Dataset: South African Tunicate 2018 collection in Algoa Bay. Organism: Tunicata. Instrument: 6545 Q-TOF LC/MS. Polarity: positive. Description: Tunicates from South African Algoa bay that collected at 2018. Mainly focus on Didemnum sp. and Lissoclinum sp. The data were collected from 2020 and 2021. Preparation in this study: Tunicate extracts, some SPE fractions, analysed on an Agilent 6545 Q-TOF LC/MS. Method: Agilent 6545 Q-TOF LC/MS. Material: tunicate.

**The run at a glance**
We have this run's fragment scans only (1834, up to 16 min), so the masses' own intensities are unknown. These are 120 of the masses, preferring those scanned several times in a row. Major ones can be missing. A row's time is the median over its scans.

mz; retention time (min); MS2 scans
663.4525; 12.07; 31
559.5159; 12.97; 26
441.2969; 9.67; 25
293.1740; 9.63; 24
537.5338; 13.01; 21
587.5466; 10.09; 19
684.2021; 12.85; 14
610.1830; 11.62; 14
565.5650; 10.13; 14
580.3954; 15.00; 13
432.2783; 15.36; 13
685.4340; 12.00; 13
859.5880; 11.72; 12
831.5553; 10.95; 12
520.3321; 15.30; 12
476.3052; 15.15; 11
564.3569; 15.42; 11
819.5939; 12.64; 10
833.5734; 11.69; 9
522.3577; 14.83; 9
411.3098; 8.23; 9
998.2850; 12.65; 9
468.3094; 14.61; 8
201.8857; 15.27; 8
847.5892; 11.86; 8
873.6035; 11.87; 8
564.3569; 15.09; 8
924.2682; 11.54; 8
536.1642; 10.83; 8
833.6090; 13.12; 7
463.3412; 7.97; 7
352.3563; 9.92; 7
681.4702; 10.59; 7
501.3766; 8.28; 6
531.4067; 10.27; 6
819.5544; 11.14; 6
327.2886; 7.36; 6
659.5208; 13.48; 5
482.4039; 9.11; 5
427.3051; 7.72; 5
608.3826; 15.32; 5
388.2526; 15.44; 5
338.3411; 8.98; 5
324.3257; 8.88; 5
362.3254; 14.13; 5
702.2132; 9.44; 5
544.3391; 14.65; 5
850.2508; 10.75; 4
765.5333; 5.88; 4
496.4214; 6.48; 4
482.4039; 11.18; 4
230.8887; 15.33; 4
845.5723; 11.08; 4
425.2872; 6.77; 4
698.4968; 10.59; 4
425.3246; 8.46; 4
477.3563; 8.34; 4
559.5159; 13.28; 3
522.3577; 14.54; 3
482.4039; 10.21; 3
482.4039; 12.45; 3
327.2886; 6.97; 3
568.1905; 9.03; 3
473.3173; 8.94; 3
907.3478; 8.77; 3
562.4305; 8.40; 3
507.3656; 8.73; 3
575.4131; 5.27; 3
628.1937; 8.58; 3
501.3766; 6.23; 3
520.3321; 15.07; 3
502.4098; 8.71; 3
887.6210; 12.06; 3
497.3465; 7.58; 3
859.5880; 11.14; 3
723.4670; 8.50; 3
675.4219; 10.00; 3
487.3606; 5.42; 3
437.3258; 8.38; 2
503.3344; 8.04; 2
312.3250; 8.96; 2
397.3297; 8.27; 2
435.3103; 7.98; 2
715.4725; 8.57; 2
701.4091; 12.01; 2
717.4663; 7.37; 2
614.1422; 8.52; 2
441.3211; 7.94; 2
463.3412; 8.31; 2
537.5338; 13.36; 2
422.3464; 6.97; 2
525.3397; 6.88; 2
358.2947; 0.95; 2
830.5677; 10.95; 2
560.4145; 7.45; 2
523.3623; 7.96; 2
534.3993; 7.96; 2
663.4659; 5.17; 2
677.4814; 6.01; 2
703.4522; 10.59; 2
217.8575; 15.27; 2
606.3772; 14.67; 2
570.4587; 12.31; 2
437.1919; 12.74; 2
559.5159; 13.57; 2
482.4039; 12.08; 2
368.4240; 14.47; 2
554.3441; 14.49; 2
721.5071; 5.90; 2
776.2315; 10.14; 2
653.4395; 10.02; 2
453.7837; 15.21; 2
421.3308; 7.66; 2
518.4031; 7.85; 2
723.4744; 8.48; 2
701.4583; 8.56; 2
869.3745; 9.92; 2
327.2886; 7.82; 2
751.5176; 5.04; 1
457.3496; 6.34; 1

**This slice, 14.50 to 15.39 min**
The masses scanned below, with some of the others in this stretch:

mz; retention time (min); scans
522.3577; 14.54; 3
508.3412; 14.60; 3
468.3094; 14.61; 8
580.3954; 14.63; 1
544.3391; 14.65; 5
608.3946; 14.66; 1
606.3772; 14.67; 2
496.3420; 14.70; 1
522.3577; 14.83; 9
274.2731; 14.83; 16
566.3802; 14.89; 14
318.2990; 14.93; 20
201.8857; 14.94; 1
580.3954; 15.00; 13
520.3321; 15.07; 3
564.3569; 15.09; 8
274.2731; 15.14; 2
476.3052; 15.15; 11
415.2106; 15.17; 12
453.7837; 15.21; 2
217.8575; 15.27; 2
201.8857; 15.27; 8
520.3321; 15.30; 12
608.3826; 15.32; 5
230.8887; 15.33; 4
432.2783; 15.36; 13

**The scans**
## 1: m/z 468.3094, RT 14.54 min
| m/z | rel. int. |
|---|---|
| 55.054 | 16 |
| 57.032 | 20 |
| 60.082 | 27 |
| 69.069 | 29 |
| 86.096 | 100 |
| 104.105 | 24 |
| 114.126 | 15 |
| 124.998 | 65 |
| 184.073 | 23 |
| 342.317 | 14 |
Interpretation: Fragments: 184.073 C5H15NO4P+, 86.096 C5H12N+, 69.069 C5H9+, 55.054 C4H7+. Ion formula C22H47NO7P+; adduct and structure open.

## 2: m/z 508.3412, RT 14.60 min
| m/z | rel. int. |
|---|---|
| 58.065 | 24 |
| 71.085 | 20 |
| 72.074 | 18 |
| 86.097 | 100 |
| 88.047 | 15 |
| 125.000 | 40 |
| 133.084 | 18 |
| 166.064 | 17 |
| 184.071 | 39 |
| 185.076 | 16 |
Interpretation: Fragments: 125.000 C2H6O4P+, 86.097 C5H12N+. Ion C25H51NO7P+, likely [M+H]+ of C25H50NO7P; structure open.

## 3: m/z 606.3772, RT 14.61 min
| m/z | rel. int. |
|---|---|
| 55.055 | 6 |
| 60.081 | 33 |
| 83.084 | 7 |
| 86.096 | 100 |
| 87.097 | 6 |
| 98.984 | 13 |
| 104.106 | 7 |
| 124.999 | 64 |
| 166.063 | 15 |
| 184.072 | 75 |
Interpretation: Fragment formulas: 166.063 C5H13NO3P+, 124.999 C2H6O4P+, 104.106 C5H14NO+, 98.984 H4O4P+, 86.096 C5H12N+, 60.081 C3H10N+. A weak lead: PC 22:2;O, C30H56NO9P, [M+H]+.

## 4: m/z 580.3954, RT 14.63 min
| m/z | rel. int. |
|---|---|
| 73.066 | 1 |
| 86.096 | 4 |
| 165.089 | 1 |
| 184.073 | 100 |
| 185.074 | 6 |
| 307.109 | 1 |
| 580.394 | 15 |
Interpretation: Ion formula C29H59NO8P+; adduct and structure open.

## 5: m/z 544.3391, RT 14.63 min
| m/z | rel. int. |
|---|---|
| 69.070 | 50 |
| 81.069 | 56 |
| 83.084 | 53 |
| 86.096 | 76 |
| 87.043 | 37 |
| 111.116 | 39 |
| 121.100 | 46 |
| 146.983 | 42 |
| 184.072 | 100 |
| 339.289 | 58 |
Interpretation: Tentative composition C26H52NNaO7P+. This ion alone may not settle the call.

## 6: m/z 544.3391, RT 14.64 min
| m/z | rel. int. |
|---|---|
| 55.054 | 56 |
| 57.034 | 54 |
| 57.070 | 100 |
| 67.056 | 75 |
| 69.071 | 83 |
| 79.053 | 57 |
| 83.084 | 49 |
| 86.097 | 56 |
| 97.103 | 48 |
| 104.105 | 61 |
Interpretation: Tentative composition C28H51NO7P+. This scan alone may not settle the call.

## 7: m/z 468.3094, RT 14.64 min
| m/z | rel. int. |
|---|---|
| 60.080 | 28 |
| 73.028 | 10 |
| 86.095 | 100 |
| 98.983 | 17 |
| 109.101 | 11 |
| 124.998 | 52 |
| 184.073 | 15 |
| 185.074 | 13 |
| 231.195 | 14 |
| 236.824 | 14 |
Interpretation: Ion formula C22H47NO7P+; adduct and structure open.

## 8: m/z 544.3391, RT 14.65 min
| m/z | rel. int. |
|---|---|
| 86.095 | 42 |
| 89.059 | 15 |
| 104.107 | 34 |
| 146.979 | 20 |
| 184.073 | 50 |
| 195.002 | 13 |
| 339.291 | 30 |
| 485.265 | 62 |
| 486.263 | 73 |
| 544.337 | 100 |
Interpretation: Precursor loses C3H9N to 485.265. Tentative composition C28H51NO7P+. This scan alone may not settle the call.

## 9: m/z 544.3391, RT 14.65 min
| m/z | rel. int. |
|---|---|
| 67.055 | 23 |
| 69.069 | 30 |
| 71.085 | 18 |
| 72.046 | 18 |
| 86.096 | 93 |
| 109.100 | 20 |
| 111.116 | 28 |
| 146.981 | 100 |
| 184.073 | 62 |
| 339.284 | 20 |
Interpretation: Tentative composition C28H51NO7P+.

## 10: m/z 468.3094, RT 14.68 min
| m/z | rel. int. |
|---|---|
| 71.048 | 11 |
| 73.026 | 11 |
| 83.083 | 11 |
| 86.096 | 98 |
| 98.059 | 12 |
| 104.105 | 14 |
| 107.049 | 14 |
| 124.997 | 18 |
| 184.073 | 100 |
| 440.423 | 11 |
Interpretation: Ion formula C22H47NO7P+; adduct and structure open. This scan alone may not settle the call.

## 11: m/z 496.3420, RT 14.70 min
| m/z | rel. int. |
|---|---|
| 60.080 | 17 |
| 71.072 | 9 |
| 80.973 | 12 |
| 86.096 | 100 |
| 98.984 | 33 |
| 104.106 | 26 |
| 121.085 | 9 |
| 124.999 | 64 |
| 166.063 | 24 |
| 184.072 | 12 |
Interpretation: Ion formula C24H51NO7P+; adduct and structure open.

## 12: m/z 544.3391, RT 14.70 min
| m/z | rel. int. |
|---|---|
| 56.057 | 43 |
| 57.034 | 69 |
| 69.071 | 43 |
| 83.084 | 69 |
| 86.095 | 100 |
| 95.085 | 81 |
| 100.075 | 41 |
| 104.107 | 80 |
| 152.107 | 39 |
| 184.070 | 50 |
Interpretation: Tentative composition C26H52NNaO7P+. This ion alone may not settle the call.

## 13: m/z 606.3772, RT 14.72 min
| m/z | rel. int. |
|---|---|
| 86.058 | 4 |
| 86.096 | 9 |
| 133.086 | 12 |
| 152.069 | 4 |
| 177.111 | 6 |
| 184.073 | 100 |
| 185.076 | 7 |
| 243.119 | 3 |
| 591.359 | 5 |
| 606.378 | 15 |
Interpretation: A weak lead: PC 22:2;O, C30H56NO9P, [M+H]+.

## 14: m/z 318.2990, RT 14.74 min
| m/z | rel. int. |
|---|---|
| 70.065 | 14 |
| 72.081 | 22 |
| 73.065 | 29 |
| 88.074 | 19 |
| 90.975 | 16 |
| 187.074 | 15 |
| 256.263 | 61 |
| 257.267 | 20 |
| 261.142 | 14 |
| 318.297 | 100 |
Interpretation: Fragments with one fitting formula: 72.081 C4H10N+, 70.065 C4H8N+. Often a marker: 70.065 (proline immonium); isomers are possible. Formula candidates: C18H40NO3+, score 0.24. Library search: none.

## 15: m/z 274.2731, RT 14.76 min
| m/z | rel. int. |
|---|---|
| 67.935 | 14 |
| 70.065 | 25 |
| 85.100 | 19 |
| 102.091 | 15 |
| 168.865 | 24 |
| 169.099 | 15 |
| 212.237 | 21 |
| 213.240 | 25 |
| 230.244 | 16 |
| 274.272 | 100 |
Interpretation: Ion formula C16H36NO2+; adduct and structure open. This scan alone may not settle the call.

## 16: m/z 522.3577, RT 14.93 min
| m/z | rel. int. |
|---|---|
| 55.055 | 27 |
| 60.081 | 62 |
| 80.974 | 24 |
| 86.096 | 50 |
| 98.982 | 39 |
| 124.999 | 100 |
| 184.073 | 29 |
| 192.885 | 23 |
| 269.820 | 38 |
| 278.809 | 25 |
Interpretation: Tentative composition C26H53NO7P+.

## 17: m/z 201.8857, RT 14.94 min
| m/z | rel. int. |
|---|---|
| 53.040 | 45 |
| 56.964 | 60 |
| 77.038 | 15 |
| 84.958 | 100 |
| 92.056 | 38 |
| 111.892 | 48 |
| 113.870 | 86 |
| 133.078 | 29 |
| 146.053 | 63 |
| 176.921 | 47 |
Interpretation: Formula: undetermined. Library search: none.

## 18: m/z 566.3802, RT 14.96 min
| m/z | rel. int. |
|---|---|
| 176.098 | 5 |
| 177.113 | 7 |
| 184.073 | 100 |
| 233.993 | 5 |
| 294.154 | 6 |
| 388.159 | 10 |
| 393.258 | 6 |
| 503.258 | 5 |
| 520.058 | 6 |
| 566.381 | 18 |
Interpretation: Tentative composition C28H57NO8P+.

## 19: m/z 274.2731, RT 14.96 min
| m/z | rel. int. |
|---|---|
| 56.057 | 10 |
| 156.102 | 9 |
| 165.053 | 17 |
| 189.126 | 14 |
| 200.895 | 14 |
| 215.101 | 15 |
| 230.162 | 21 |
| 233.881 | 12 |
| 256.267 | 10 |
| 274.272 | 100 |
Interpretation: Tentative composition C16H36NO2+. This scan alone may not settle the call.

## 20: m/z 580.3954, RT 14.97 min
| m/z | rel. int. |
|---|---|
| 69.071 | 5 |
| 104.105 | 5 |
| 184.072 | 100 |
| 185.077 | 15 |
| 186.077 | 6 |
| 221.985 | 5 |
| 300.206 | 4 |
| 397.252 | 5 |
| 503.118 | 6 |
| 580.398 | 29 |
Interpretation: Likely the lipid PC 21:0 (C29H58NO8P, [M+H]+). This scan alone may not settle the call.

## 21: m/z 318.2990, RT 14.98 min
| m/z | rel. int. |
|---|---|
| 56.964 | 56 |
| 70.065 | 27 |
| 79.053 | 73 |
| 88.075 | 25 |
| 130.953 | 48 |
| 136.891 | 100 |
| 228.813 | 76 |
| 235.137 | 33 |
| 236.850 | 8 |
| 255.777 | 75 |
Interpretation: Ion formula C18H40NO3+; adduct and structure open. This scan alone may not settle the call. Some main peaks are unassigned, so the spectrum may be mixed.

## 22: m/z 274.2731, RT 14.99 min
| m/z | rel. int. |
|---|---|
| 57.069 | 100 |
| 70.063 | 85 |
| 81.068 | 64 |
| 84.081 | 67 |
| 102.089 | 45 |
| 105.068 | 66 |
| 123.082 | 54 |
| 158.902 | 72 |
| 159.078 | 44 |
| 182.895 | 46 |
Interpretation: Fragments: 84.081 C5H10N+, 57.069 C4H9+. Ion C16H36NO2+, likely [M+H]+ of C16H35NO2; structure open. Some main peaks are unassigned, so the spectrum may be mixed.

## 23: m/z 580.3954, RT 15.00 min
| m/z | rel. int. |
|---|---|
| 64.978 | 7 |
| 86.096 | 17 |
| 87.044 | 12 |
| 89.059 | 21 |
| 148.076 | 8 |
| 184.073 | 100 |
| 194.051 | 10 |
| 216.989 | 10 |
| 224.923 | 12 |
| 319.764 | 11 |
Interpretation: Peaks explained: 184.073 C5H15NO4P+, 86.096 C5H12N+. Likely the lipid PC 21:0 (C29H58NO8P, [M+H]+).

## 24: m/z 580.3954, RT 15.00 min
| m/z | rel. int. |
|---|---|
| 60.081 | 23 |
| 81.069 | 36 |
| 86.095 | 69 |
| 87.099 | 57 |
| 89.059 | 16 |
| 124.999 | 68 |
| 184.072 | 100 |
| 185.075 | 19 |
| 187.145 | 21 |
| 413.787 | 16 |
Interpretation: Assigned ions: 124.999 C2H6O4P+, 86.095 C5H12N+, 81.069 C6H9+, 60.081 C3H10N+. Likely the lipid PC 21:0 (C29H58NO8P, [M+H]+).

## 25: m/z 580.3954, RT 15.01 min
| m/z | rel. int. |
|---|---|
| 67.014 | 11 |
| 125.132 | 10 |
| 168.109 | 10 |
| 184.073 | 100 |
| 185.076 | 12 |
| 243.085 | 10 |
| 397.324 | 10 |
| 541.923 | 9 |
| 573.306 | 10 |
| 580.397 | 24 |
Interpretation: Assigned ions: 184.073 C5H15NO4P+, 125.132 C9H17+. A weak lead: PC 21:0, C29H58NO8P, [M+H]+.

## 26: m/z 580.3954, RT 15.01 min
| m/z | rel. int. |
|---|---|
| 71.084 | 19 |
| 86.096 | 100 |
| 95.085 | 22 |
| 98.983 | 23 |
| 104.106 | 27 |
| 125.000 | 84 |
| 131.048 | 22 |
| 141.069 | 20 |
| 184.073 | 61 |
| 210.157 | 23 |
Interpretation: Fragment formulas: 125.000 C2H6O4P+, 86.096 C5H12N+. Tentative composition C29H59NO8P+. Class: Glycerophospholipids.

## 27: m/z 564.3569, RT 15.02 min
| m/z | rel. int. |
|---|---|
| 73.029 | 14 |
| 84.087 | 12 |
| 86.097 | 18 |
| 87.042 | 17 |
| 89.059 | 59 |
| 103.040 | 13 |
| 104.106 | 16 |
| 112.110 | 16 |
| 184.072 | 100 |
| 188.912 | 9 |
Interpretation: Fragments with one fitting formula: 104.106 C5H14NO+, 89.059 C4H9O2+, 86.097 C5H12N+, 73.029 C3H5O2+. Often a marker: 104.106 (choline), 89.059 (polyethylene glycol unit); isomers are possible. Formula: undetermined. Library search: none.

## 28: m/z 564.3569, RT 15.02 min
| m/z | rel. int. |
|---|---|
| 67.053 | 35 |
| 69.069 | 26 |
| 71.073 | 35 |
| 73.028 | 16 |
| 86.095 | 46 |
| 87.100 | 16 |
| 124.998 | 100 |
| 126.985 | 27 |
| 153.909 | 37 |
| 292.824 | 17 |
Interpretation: Tentative composition C24H54NO13+. This scan alone may not settle the call. Some main peaks are unassigned, so the spectrum may be mixed.

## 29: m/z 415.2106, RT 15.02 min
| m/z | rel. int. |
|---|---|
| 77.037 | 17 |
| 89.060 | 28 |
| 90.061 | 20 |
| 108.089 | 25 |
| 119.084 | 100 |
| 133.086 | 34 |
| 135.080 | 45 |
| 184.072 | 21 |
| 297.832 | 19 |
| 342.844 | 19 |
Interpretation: Tentative composition C24H31O6+.

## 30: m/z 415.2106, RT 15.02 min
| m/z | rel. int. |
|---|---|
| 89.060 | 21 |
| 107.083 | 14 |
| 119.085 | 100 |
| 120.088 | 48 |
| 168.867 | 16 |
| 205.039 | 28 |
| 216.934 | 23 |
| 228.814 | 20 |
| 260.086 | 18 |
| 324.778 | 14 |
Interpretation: Tentative composition C24H31O6+. Some main peaks are unassigned, so the spectrum may be mixed.

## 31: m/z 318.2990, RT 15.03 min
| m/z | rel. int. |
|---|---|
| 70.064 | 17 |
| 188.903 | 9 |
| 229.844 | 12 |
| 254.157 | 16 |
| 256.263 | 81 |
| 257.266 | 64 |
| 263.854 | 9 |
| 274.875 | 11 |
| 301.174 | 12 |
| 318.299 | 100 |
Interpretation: Ion formula C18H40NO3+; adduct and structure open. This scan alone may not settle the call.

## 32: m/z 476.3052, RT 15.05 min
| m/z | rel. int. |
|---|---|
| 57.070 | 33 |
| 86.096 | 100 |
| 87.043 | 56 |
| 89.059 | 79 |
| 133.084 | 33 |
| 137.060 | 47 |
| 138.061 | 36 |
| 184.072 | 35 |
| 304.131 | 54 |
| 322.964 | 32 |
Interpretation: Fragments with one fitting formula: 89.059 C4H9O2+, 87.043 C4H7O2+, 86.096 C5H12N+, 57.070 C4H9+. Often a marker: 89.059 (polyethylene glycol unit); isomers are possible. Formula: undetermined. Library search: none.

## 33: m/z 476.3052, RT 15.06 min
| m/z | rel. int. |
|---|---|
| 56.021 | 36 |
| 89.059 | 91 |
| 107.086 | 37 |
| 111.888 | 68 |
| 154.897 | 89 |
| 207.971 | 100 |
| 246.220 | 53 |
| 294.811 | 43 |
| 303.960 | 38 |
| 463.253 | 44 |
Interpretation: Tentative composition C20H46NO11+. This scan alone may not settle the call. Some main peaks are unassigned, so the spectrum may be mixed.

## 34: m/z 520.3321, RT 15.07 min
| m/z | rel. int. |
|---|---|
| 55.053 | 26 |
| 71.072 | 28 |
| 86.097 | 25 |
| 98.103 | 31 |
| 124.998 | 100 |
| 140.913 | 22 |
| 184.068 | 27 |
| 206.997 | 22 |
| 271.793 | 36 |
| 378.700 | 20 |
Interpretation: Tentative composition C22H50NO12+. This scan alone may not settle the call. Some main peaks are unassigned, so the spectrum may be mixed.

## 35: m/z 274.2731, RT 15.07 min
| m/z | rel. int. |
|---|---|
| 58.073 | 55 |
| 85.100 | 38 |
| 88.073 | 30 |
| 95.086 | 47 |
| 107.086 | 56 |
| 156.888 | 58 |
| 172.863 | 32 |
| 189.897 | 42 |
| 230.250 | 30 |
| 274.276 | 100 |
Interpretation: Tentative composition C16H36NO2+. This scan alone may not settle the call. Some main peaks are unassigned, so the spectrum may be mixed.

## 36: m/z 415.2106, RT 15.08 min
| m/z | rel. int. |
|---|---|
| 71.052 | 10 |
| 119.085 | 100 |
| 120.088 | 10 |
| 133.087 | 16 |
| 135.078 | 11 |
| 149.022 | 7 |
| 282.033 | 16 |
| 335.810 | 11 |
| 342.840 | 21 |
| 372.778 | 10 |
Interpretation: Tentative composition C24H31O6+.
Candidates for C24H30O6 [M+H]+, with the chance of each:
- CCc1ccc(C2OC3COC(c4ccc(CC)cc4)OC3C(C(O)CO)O2)cc1 (5%)
- Dimethyldibenzylidene sorbitol, Cc1ccc(C2OC3COC(c4ccc(C)c(C)c4)OC3C(C(O)CO)O2)cc1C (4%)
- Austinoneol, C=C1C2(C)CC3=C(C)C4(C=CC(=O)OC4(C)C)CCC3(C)C1(C(=O)OC)C(=O)C2O (3%)
- none of these (88%)

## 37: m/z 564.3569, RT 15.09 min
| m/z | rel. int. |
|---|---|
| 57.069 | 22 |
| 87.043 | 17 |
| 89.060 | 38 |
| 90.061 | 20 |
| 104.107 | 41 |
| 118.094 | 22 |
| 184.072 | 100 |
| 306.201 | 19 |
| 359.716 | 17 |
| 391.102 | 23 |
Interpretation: Fragments with one fitting formula: 104.107 C5H14NO+, 89.060 C4H9O2+. Often a marker: 104.107 (choline), 89.060 (polyethylene glycol unit); isomers are possible. Formula: undetermined. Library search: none.

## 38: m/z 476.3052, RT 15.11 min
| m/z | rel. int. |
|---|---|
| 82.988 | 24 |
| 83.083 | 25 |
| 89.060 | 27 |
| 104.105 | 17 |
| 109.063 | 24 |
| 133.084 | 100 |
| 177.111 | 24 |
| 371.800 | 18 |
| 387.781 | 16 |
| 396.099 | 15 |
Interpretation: Tentative composition C20H46NO11+.

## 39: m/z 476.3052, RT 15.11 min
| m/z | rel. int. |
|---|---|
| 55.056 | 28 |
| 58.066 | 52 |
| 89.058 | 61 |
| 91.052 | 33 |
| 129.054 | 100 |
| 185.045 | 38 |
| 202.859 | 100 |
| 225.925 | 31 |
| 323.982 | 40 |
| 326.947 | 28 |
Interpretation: Tentative composition C20H46NO11+. This scan alone may not settle the call. Some main peaks are unassigned, so the spectrum may be mixed.

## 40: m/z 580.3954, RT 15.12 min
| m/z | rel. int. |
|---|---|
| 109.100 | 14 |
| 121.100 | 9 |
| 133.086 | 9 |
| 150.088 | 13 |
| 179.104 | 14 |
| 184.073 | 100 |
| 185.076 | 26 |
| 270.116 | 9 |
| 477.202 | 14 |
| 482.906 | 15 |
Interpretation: Tentative composition C29H59NO8P+. Class: Glycerophospholipids.

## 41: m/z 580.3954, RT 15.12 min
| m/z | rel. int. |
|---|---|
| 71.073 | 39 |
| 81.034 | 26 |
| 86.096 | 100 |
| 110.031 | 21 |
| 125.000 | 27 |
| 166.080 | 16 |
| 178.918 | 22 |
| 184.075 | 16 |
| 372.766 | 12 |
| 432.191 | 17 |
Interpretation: Assigned product ions: 125.000 C2H6O4P+, 86.096 C5H12N+. Likely the lipid PC 21:0 (C29H58NO8P, [M+H]+).

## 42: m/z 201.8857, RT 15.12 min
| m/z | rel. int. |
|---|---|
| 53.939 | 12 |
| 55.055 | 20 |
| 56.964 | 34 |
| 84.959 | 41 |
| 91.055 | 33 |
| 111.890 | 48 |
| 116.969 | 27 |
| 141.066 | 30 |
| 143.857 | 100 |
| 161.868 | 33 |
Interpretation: Likely inorganic or metal-containing ion.

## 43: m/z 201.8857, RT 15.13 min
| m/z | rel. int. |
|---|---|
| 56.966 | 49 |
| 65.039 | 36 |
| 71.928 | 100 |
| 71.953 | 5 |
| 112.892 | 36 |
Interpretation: Likely inorganic or metal-containing ion.

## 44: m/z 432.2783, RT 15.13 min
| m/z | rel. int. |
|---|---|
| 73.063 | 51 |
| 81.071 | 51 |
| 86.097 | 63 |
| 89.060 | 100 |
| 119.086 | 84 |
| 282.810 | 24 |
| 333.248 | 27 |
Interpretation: Tentative composition C18H42NO10+. This scan alone may not settle the call.

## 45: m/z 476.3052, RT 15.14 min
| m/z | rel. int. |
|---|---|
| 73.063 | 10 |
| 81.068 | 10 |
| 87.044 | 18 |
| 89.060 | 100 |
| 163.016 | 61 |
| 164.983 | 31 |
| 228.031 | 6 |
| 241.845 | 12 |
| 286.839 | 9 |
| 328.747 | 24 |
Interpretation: Likely decaethylene glycol, OCCOCCOCCOCCOCCOCCOCCOCCOCCOCCO (C20H42O11, [M+NH4]+). Some main peaks are unassigned, so the spectrum may be mixed.

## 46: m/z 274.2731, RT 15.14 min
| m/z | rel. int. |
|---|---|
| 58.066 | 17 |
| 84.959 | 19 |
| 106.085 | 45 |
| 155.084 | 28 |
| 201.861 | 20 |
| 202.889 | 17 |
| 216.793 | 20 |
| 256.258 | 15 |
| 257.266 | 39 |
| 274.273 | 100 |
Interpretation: Ion formula C16H36NO2+; adduct and structure open. This scan alone may not settle the call.

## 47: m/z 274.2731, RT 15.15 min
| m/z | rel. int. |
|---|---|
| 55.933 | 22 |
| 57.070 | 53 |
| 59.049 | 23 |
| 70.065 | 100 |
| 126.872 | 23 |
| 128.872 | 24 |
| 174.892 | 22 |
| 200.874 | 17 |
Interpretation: Assigned ions: 59.049 C3H7O+, 57.070 C4H9+. Tentative composition C16H36NO2+. Class: Fatty Acyls.

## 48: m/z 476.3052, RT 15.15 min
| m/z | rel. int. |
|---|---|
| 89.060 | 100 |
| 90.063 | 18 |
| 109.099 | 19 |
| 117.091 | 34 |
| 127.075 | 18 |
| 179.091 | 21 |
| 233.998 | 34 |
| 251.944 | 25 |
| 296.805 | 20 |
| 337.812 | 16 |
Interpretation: Fragment formulas: 179.091 C7H15O5+, 127.075 C7H11O2+, 117.091 C6H13O2+, 89.060 C4H9O2+. Likely decaethylene glycol, OCCOCCOCCOCCOCCOCCOCCOCCOCCOCCO (C20H42O11, [M+NH4]+).
Candidates for C20H42O11 [M+NH4]+, with the chance of each:
- decaethylene glycol, OCCOCCOCCOCCOCCOCCOCCOCCOCCOCCO (81%)
- none of these (19%)

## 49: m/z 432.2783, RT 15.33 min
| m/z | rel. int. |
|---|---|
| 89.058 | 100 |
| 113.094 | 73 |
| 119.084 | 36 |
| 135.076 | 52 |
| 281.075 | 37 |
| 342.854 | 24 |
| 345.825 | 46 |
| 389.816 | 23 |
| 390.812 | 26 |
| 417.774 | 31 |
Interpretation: Tentative composition C18H42NO10+. This scan alone may not settle the call. Some main peaks are unassigned, so the spectrum may be mixed.

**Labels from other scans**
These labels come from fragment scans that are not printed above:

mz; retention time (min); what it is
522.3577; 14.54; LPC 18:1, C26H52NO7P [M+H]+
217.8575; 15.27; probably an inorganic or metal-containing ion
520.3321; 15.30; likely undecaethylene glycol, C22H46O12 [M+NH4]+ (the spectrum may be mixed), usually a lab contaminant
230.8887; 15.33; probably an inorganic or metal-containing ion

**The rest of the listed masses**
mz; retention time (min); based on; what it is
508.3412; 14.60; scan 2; probably C25H50NO7P [M+H]+
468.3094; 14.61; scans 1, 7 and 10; probably C22H47NO7P+
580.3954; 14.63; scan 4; C29H59NO8P+
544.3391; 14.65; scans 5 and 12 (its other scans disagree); tentatively C26H52NNaO7P+
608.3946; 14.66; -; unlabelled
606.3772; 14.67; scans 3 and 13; tentatively PC 22:2;O, C30H56NO9P [M+H]+
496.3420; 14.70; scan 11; C24H51NO7P+
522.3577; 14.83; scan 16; tentatively C26H53NO7P+
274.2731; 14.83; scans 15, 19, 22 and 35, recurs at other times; probably C16H35NO2 [M+H]+ (the spectrum may be mixed) (perhaps background, or a peak's tail)
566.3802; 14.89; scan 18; tentatively C28H57NO8P+
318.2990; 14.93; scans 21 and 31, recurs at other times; probably C18H40NO3+ (the spectrum may be mixed) (perhaps background, or a peak's tail)
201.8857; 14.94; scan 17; unlabelled
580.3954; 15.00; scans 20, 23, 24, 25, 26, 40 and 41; likely PC 21:0, C29H58NO8P [M+H]+
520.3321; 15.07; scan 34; tentatively C22H50NO12+ (the spectrum may be mixed), in a PEG-type series, so probably a contaminant
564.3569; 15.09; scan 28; tentatively C24H54NO13+ (the spectrum may be mixed), in a PEG-type series, so probably a contaminant
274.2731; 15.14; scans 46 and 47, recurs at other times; probably C16H36NO2+ (perhaps background, or a peak's tail)
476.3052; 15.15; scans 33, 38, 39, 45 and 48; likely decaethylene glycol, C20H42O11 [M+NH4]+ (the spectrum may be mixed), usually a lab contaminant
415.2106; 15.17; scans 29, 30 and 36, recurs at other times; tentatively C24H31O6+ (perhaps background, or a peak's tail)
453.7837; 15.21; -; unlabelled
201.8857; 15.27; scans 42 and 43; probably an inorganic or metal-containing ion
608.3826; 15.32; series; likely a PEG-type polymer or detergent, in a series with steps of C2H4O
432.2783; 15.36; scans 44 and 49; tentatively C18H42NO10+, in a PEG-type series, so probably a contaminant